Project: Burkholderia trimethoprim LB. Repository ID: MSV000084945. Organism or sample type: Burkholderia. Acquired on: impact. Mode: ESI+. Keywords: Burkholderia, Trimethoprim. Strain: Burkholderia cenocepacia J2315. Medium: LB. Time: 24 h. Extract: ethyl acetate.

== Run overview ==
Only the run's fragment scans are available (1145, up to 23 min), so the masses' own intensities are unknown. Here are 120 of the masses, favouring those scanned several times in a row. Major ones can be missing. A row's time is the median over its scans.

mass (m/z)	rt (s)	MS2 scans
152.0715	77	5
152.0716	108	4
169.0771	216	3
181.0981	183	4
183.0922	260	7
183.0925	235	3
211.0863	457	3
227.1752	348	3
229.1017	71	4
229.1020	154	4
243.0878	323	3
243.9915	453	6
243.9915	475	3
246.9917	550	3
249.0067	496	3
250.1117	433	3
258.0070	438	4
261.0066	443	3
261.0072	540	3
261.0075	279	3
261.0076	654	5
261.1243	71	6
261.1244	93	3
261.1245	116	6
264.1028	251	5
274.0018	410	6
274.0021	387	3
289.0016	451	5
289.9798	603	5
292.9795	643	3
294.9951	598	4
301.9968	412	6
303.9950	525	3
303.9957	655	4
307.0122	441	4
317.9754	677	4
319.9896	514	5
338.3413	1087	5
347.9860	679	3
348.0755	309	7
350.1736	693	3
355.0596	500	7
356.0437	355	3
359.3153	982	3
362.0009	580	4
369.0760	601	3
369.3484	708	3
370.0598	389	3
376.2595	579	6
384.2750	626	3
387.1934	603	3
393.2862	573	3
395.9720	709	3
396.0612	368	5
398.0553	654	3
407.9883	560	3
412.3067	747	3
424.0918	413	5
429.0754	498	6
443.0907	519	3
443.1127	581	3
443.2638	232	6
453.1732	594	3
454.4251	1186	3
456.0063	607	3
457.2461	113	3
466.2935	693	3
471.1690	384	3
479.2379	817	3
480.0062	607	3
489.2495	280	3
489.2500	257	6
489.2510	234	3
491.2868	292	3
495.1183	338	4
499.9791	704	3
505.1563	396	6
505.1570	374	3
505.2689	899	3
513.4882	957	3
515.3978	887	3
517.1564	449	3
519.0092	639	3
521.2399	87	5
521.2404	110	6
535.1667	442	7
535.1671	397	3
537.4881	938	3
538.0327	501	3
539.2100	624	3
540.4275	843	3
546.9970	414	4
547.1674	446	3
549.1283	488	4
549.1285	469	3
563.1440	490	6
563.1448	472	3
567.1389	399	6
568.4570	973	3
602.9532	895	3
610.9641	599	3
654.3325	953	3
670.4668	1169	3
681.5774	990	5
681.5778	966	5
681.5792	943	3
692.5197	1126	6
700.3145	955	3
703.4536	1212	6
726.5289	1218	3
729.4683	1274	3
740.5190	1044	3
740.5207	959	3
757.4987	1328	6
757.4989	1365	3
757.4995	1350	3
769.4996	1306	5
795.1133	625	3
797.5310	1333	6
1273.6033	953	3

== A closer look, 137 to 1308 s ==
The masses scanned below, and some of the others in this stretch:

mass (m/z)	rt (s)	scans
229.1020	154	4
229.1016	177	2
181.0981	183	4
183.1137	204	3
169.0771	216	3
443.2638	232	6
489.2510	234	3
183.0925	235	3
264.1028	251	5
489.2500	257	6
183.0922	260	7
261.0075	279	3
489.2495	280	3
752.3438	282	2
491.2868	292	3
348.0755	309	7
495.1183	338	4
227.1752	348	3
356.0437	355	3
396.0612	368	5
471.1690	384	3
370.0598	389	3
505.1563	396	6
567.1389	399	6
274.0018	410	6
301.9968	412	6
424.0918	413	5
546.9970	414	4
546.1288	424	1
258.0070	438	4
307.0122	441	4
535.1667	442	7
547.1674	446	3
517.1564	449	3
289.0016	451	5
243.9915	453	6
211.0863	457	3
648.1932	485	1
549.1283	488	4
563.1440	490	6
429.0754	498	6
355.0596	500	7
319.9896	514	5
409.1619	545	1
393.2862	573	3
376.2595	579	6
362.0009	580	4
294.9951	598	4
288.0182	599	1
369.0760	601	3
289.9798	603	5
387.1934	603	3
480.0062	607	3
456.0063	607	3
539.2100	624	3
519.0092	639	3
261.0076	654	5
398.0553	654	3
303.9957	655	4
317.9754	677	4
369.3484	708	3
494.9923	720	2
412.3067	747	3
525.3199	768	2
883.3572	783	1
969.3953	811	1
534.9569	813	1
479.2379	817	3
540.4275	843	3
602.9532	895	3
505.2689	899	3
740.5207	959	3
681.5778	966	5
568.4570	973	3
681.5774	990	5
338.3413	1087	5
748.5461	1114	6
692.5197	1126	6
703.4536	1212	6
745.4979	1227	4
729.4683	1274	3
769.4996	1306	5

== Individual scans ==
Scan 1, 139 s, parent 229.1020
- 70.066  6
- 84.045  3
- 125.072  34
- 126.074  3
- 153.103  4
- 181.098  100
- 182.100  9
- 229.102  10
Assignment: [M+H]+ of C10H16N2O2S; a weak lead is cyclo(methionylpropyl), CSCCC1NC(=O)C2CCCN2C1=O or something close to it.
Assigned peaks: 229.102: C10H17N2O2S+ (precursor); 181.098: C9H13N2O2+ (CH4S lost); 153.103: C8H13N2O+ (C2H4OS lost); 125.072: C6H9N2O+ (C4H8OS lost); 70.066: C4H8N+ (C6H9NO2S lost)

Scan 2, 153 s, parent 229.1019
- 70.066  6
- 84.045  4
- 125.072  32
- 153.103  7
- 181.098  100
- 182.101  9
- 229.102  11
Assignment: [M+H]+ of C10H16N2O2S; a weak lead is cyclo(methionylpropyl), CSCCC1NC(=O)C2CCCN2C1=O or something close to it.
Assigned peaks: 229.102: C10H17N2O2S+ (precursor); 181.098: C9H13N2O2+ (CH4S lost); 153.103: C8H13N2O+ (C2H4OS lost); 125.072: C6H9N2O+ (C4H8OS lost); 84.045: C4H6NO+ (C6H11NOS lost); 70.066: C4H8N+ (C6H9NO2S lost)

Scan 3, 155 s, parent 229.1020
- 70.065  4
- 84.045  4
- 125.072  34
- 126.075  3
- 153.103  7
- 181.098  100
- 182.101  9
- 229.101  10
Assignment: [M+H]+ of C10H16N2O2S; a weak lead is cyclo(methionylpropyl), CSCCC1NC(=O)C2CCCN2C1=O or something close to it.
Assigned peaks: 229.101: C10H17N2O2S+ (precursor); 181.098: C9H13N2O2+ (CH4S lost); 153.103: C8H13N2O+ (C2H4OS lost); 125.072: C6H9N2O+ (C4H8OS lost); 84.045: C4H6NO+ (C6H11NOS lost); 70.065: C4H8N+ (C6H9NO2S lost)

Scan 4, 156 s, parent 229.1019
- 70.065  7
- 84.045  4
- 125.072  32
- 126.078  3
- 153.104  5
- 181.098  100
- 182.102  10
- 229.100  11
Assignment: [M+H]+ of C10H16N2O2S; a weak lead is cyclo(methionylpropyl), CSCCC1NC(=O)C2CCCN2C1=O or something close to it.
Assigned peaks: 229.100: C10H17N2O2S+ (precursor); 181.098: C9H13N2O2+ (CH4S lost); 153.104: C8H13N2O+ (C2H4OS lost); 125.072: C6H9N2O+ (C4H8OS lost); 70.065: C4H8N+ (C6H9NO2S lost)

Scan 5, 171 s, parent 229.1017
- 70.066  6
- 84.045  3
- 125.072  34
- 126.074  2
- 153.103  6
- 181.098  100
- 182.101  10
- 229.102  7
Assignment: [M+H]+ of C10H16N2O2S; a weak lead is cyclo(methionylpropyl), CSCCC1NC(=O)C2CCCN2C1=O or something close to it.
Assigned peaks: 229.102: C10H17N2O2S+ (precursor); 181.098: C9H13N2O2+ (CH4S lost); 153.103: C8H13N2O+ (C2H4OS lost); 125.072: C6H9N2O+ (C4H8OS lost); 70.066: C4H8N+ (C6H9NO2S lost)

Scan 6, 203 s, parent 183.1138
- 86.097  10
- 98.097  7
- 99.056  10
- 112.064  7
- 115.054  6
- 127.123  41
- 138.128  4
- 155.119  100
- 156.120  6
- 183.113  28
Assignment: C9H15N2O2+; most likely C9H14N2O2 as [M+H]+. No structure assigned.
Ranked candidates for C9H14N2O2 [M+H]+: Cyclo(dehydroala-Leu), C=C1NC(=O)C(CC(C)C)NC1=O: 25%; Brevibactin B, CC=C1NC(=O)C(C(C)C)NC1=O: 4%; none of these: 71%
Assigned peaks: 183.113: C9H15N2O2+ (precursor); 155.119: C8H15N2O+ (CO lost); 127.123: C7H15N2+ (C2O2 lost); 99.056: C4H7N2O+ (C5H8O lost); 98.097: C6H12N+ (C3H3NO2 lost); 86.097: C5H12N+ (C4H3NO2 lost)

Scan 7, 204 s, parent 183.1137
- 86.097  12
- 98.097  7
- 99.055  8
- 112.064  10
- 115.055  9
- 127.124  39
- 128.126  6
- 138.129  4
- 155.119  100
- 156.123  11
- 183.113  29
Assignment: C9H15N2O2+; most likely C9H14N2O2 as [M+H]+. No structure assigned.
Ranked candidates for C9H14N2O2 [M+H]+: Cyclo(dehydroala-Leu), C=C1NC(=O)C(CC(C)C)NC1=O: 25%; Brevibactin B, CC=C1NC(=O)C(C(C)C)NC1=O: 4%; none of these: 71%
Assigned peaks: 183.113: C9H15N2O2+ (precursor); 155.119: C8H15N2O+ (CO lost); 127.124: C7H15N2+ (C2O2 lost); 99.055: C4H7N2O+ (C5H8O lost); 98.097: C6H12N+ (C3H3NO2 lost); 86.097: C5H12N+ (C4H3NO2 lost)

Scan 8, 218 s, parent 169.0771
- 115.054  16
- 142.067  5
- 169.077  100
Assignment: Tentatively Norharman, c1ccc2c(c1)[nH]c1cnccc12 (C11H8N2, [M+H]+). Likely class: Indoles and derivatives.
Ranked candidates for C11H8N2 [M+H]+: Norharman, c1ccc2c(c1)[nH]c1cnccc12: 54%; Carboline, c1ccc2c(c1)[nH]c1ncccc12: 4%; none of these: 42%
Assigned peaks: 169.077: C11H9N2+ (precursor); 142.067: C10H8N+ (HCN lost); 115.054: C9H7+ (C2H2N2 lost)

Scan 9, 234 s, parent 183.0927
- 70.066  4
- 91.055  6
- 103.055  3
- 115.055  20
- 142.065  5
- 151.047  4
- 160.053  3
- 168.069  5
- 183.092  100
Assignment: Likely Harman, Cc1nccc2c1[nH]c1ccccc12 (C12H10N2, [M+H]+). Likely class: Harmala alkaloids.
Ranked candidates for C12H10N2 [M+H]+: Harman, Cc1nccc2c1[nH]c1ccccc12: 89%; none of these: 11%
Assigned peaks: 183.092: C12H11N2+ (precursor); 142.065: C10H8N+ (C2H3N lost); 115.055: C9H7+ (C3H4N2 lost); 103.055: C8H7+ (C4H4N2 lost); 91.055: C7H7+ (C5H4N2 lost)

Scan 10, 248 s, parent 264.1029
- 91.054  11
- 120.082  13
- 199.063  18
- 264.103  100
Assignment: Best ion formula, uncertain: C17H14NO2+.
Assigned peaks: 264.103: C17H14NO2+ (precursor); 91.054: C7H7+ (C10H7NO2 lost)

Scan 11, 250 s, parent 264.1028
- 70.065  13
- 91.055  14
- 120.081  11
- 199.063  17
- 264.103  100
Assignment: Best ion formula, uncertain: C17H14NO2+.
Assigned peaks: 264.103: C17H14NO2+ (precursor); 91.055: C7H7+ (C10H7NO2 lost)

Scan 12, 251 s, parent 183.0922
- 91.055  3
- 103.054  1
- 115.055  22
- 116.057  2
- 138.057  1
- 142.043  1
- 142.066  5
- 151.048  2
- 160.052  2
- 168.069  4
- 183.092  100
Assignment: Likely Harman, Cc1nccc2c1[nH]c1ccccc12 (C12H10N2, [M+H]+). Likely class: Harmala alkaloids.
Ranked candidates for C12H10N2 [M+H]+: Harman, Cc1nccc2c1[nH]c1ccccc12: 90%; none of these: 10%
Assigned peaks: 183.092: C12H11N2+ (precursor); 142.066: C10H8N+ (C2H3N lost); 115.055: C9H7+ (C3H4N2 lost); 103.054: C8H7+ (C4H4N2 lost); 91.055: C7H7+ (C5H4N2 lost)

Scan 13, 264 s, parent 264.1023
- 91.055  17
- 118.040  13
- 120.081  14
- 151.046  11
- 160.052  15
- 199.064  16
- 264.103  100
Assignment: Best ion formula, uncertain: C17H14NO2+. This scan alone may not settle the call.
Assigned peaks: 264.103: C17H14NO2+ (precursor); 91.055: C7H7+ (C10H7NO2 lost)

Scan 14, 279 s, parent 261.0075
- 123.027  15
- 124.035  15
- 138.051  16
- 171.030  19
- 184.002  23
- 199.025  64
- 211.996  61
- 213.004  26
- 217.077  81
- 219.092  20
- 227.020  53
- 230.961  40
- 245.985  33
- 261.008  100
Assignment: C10H13O2S3+; most likely C10H12O2S3 as [M+H]+. No structure assigned. Likely class: Organooxygen compounds.
Assigned peaks: 261.008: C10H13O2S3+ (precursor); 230.961: C8H7O2S3+ (C2H6 lost); 227.020: C10H11O2S2+ (H2S lost); 213.004: C9H9O2S2+ (CH4S lost); 199.025: C9H11OS2+ (CH2OS lost); 171.030: C8H11S2+ (C2H2O2S lost); 123.027: C7H7S+ (C3H6O2S2 lost)

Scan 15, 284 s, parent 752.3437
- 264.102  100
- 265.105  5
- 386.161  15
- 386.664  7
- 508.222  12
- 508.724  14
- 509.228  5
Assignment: C35H51N7NaO8S+; most likely C35H51N7O8S as [M+Na]+. No structure assigned. Likely class: Carboxylic acids and derivatives. Another ion of the same compound would help confirm this.

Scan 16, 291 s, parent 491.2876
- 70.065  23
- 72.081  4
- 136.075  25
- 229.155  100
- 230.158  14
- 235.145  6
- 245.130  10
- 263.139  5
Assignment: [M+H]+ of C25H38N4O6; a weak lead is tyrosyl-l-valyl-l-prolyl-l-leucine, CC(C)CC(NC(=O)C1CCCN1C(=O)C(NC(=O)C(N)Cc1ccc(O)cc1)C(C)C)C(=O)O or something close to it.
Ranked candidates for C25H38N4O6 [M+H]+: tyrosyl-l-valyl-l-prolyl-l-leucine, CC(C)CC(NC(=O)C1CCCN1C(=O)C(NC(=O)C(N)Cc1ccc(O)cc1)C(C)C)C(=O)O: 39%; CCC(C)C(NC(=O)C1CCCN1C(=O)C(NC(=O)C(N)Cc1ccc(O)cc1)C(C)C)C(=O)O (in silico): 4%; none of these: 57%
Assigned peaks: 245.130: C14H17N2O2+; 235.145: C13H19N2O2+; 229.155: C11H21N2O3+; 136.075: C8H10NO+; 70.065: C4H8N+

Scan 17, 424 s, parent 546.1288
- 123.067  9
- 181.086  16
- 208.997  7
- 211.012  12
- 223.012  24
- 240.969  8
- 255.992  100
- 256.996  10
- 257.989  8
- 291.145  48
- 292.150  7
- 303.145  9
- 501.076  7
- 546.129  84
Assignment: Ranked ion formulas (unconfirmed): C18H28NO18+ 0.23.

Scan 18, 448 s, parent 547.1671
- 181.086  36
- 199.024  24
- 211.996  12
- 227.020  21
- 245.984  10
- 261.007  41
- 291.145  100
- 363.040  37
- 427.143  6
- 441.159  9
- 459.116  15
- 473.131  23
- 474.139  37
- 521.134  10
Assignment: Ranked ion formulas (unconfirmed): C23H31O15+ 0.46.

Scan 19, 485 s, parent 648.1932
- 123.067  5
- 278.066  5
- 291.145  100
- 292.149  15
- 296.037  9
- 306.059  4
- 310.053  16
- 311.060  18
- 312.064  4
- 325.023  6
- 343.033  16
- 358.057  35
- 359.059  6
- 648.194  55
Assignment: Best ion formula, uncertain: C32H34N5O6S2+.

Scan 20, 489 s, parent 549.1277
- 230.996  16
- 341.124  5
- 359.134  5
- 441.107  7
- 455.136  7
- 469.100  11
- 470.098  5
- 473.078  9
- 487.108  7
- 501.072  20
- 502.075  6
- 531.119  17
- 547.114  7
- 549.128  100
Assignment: Mass differences fit H2O to 531.119. Ranked ion formulas (unconfirmed): C22H29O14S+ 0.49.

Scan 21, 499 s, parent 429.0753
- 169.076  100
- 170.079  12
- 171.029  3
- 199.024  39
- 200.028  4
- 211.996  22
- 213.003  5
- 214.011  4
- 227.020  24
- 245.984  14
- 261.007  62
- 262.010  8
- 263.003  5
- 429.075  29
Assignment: Ranked ion formulas (unconfirmed): C20H17N2O7S+ 0.09.

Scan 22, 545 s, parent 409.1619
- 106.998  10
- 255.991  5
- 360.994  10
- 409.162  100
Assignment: The ion is C22H26NaO6+. Another ion of the same compound would help confirm this.

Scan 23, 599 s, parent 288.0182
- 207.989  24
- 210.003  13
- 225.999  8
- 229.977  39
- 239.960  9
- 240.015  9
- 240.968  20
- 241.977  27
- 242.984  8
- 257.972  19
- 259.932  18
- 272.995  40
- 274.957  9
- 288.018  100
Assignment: Reads as metal adduct ion.

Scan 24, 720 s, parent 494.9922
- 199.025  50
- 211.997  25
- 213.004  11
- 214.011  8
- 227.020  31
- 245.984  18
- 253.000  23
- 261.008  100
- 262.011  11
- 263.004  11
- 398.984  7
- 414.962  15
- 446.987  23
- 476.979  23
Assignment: Probably not a sample metabolite as such: iron adduct ion, FeC18H17NO10S+.

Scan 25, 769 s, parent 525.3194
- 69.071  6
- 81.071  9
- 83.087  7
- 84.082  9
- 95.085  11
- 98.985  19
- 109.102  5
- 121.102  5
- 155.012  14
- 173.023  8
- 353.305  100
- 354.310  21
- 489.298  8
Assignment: C25H50O9P+; most likely C25H49O9P as [M+H]+. No structure assigned. Likely class: Glycerophospholipids.
Assigned peaks: 489.298: C25H46O7P+ (2 H2O lost); 353.305: C22H41O3+ (C3H9O6P lost); 121.102: C9H13+; 109.102: C8H13+; 98.985: H4O4P+; 95.085: C7H11+; 83.087: C6H11+; 81.071: C6H9+; 69.071: C5H9+

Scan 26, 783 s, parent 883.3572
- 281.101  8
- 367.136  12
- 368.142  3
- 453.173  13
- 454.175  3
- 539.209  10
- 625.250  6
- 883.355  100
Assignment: Best ion formula, uncertain: C40H60NaO20+. Likely class: Carboxylic acids and derivatives.

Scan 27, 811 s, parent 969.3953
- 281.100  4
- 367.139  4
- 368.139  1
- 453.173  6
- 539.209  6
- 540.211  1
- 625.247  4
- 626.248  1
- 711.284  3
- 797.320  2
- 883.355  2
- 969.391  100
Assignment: C44H66NaO22+; most likely C44H66O22 as [M+Na]+. No structure assigned.
Ranked candidates for C44H66O22 [M+Na]+: CC1CC(=O)OC(C)CC(=O)OC(C)CC(=O)OC(C)CC(=O)OC(C)CC(=O)OC(C)CC(=O)OC(C)CC(=O)OC(C)CC(=O)OC(C)CC(=O)OC(C)CC(=O)OC(C)CC(=O)O1 (in silico): 18%; none of these: 82%

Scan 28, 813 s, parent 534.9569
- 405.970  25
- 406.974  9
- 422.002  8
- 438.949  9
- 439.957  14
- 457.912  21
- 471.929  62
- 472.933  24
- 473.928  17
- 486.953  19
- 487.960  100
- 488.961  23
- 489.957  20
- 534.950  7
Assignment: Reads as inorganic or metal-containing ion.

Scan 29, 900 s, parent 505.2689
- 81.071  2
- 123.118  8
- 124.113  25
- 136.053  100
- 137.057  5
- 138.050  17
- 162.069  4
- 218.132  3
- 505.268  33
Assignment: Low-mass fragments fit 124.113 C8H14N+, 123.118 C9H15+.

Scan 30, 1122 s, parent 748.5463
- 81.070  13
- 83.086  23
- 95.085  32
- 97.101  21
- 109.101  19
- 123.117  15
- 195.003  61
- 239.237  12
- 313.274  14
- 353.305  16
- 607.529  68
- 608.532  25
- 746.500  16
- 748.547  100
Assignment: Best ion formula, uncertain: C40H79NO9P+.
Assigned peaks: 748.547: C40H79NO9P+ (precursor); 607.529: C38H71O5+ (C2H8NO4P lost); 353.305: C22H41O3+; 313.274: C19H37O3+; 239.237: C16H31O+; 123.117: C9H15+; 109.101: C8H13+; 97.101: C7H13+; 95.085: C7H11+; 83.086: C6H11+; 81.070: C6H9+

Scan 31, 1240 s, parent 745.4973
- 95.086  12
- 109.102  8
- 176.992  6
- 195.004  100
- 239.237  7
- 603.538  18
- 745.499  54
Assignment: C38H75NaO10P+; most likely C38H75O10P as [M+Na]+. No structure assigned. Likely class: Glycerophospholipids.
Assigned peaks: 745.499: C38H75NaO10P+ (precursor); 603.538: C37H72NaO4+ (CH3O6P lost); 239.237: C16H31O+; 176.992: C3H7NaO5P+; 109.102: C8H13+; 95.086: C7H11+

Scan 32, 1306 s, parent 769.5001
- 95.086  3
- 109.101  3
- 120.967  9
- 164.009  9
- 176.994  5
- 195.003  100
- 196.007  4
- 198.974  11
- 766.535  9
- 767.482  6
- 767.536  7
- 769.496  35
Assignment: Best ion formula, uncertain: C40H75NaO10P+.
Assigned peaks: 769.496: C40H75NaO10P+ (precursor); 195.003: C3H9NaO6P+

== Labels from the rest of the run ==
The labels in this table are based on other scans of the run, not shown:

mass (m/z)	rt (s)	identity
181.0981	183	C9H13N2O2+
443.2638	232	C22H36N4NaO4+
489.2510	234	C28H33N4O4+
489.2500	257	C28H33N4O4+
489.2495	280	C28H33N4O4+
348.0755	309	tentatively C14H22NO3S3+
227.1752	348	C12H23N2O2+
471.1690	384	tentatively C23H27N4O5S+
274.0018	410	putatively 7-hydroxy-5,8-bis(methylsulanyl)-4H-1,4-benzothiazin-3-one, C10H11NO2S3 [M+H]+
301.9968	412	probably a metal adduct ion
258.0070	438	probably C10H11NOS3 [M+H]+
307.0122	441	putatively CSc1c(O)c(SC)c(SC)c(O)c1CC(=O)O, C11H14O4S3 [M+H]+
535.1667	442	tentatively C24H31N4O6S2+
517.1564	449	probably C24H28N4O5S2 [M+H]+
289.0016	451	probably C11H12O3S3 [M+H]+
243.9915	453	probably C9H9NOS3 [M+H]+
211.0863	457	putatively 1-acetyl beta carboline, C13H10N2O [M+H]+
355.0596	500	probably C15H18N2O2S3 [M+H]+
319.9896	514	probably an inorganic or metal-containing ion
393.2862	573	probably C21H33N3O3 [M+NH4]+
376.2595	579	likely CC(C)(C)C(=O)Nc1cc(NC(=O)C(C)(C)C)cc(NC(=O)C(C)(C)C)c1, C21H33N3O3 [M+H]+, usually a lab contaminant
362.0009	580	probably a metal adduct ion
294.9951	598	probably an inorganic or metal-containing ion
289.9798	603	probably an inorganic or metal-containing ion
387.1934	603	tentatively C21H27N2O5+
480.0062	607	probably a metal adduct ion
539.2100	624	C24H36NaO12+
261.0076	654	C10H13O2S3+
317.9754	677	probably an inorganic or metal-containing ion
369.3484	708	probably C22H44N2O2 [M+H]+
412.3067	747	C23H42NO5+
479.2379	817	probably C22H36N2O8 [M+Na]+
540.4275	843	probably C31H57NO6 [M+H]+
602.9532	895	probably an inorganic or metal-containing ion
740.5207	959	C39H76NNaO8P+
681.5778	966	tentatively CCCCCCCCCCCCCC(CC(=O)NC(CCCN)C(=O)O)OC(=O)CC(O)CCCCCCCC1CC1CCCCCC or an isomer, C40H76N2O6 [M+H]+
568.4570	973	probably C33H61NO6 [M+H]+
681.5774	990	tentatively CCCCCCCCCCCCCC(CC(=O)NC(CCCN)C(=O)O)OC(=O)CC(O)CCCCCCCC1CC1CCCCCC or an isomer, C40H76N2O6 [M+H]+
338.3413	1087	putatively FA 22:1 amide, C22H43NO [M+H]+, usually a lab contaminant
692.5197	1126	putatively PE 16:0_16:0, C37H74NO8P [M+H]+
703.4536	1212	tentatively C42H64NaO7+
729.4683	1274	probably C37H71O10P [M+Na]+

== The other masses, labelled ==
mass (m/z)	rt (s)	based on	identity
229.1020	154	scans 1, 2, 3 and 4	tentatively cyclo(methionylpropyl) or an isomer, C10H16N2O2S [M+H]+
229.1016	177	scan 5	tentatively cyclo(methionylpropyl) or an isomer, C10H16N2O2S [M+H]+
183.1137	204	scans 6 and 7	probably C9H14N2O2 [M+H]+
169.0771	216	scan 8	tentatively Norharman, C11H8N2 [M+H]+
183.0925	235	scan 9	likely Harman, C12H10N2 [M+H]+
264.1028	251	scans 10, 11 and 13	tentatively C17H14NO2+
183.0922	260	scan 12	likely Harman, C12H10N2 [M+H]+
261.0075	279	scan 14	probably C10H12O2S3 [M+H]+
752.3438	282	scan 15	probably C35H51N7O8S [M+Na]+
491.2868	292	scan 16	tentatively tyrosyl-l-valyl-l-prolyl-l-leucine or an isomer, C25H38N4O6 [M+H]+
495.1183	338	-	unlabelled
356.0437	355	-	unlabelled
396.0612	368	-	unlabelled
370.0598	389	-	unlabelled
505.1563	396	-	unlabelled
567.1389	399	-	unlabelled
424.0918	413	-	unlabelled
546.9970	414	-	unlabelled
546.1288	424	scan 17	unlabelled
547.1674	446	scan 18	unlabelled
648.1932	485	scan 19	tentatively C32H34N5O6S2+
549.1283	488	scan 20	unlabelled
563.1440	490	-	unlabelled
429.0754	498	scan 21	unlabelled
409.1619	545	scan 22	probably C22H26NaO6+
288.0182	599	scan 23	probably a metal adduct ion
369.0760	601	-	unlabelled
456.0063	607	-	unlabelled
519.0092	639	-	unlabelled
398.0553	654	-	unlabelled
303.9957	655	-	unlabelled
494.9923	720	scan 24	probably an iron adduct ion
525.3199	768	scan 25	probably C25H49O9P [M+H]+
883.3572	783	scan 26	tentatively C40H60NaO20+
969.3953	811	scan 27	probably C44H66O22 [M+Na]+
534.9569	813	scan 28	probably an inorganic or metal-containing ion
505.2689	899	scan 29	unlabelled
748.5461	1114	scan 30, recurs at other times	tentatively C40H79NO9P+ (perhaps background, or a peak's tail)
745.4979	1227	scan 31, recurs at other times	probably C38H75O10P [M+Na]+ (perhaps background, or a peak's tail)
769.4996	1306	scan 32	tentatively C40H75NaO10P+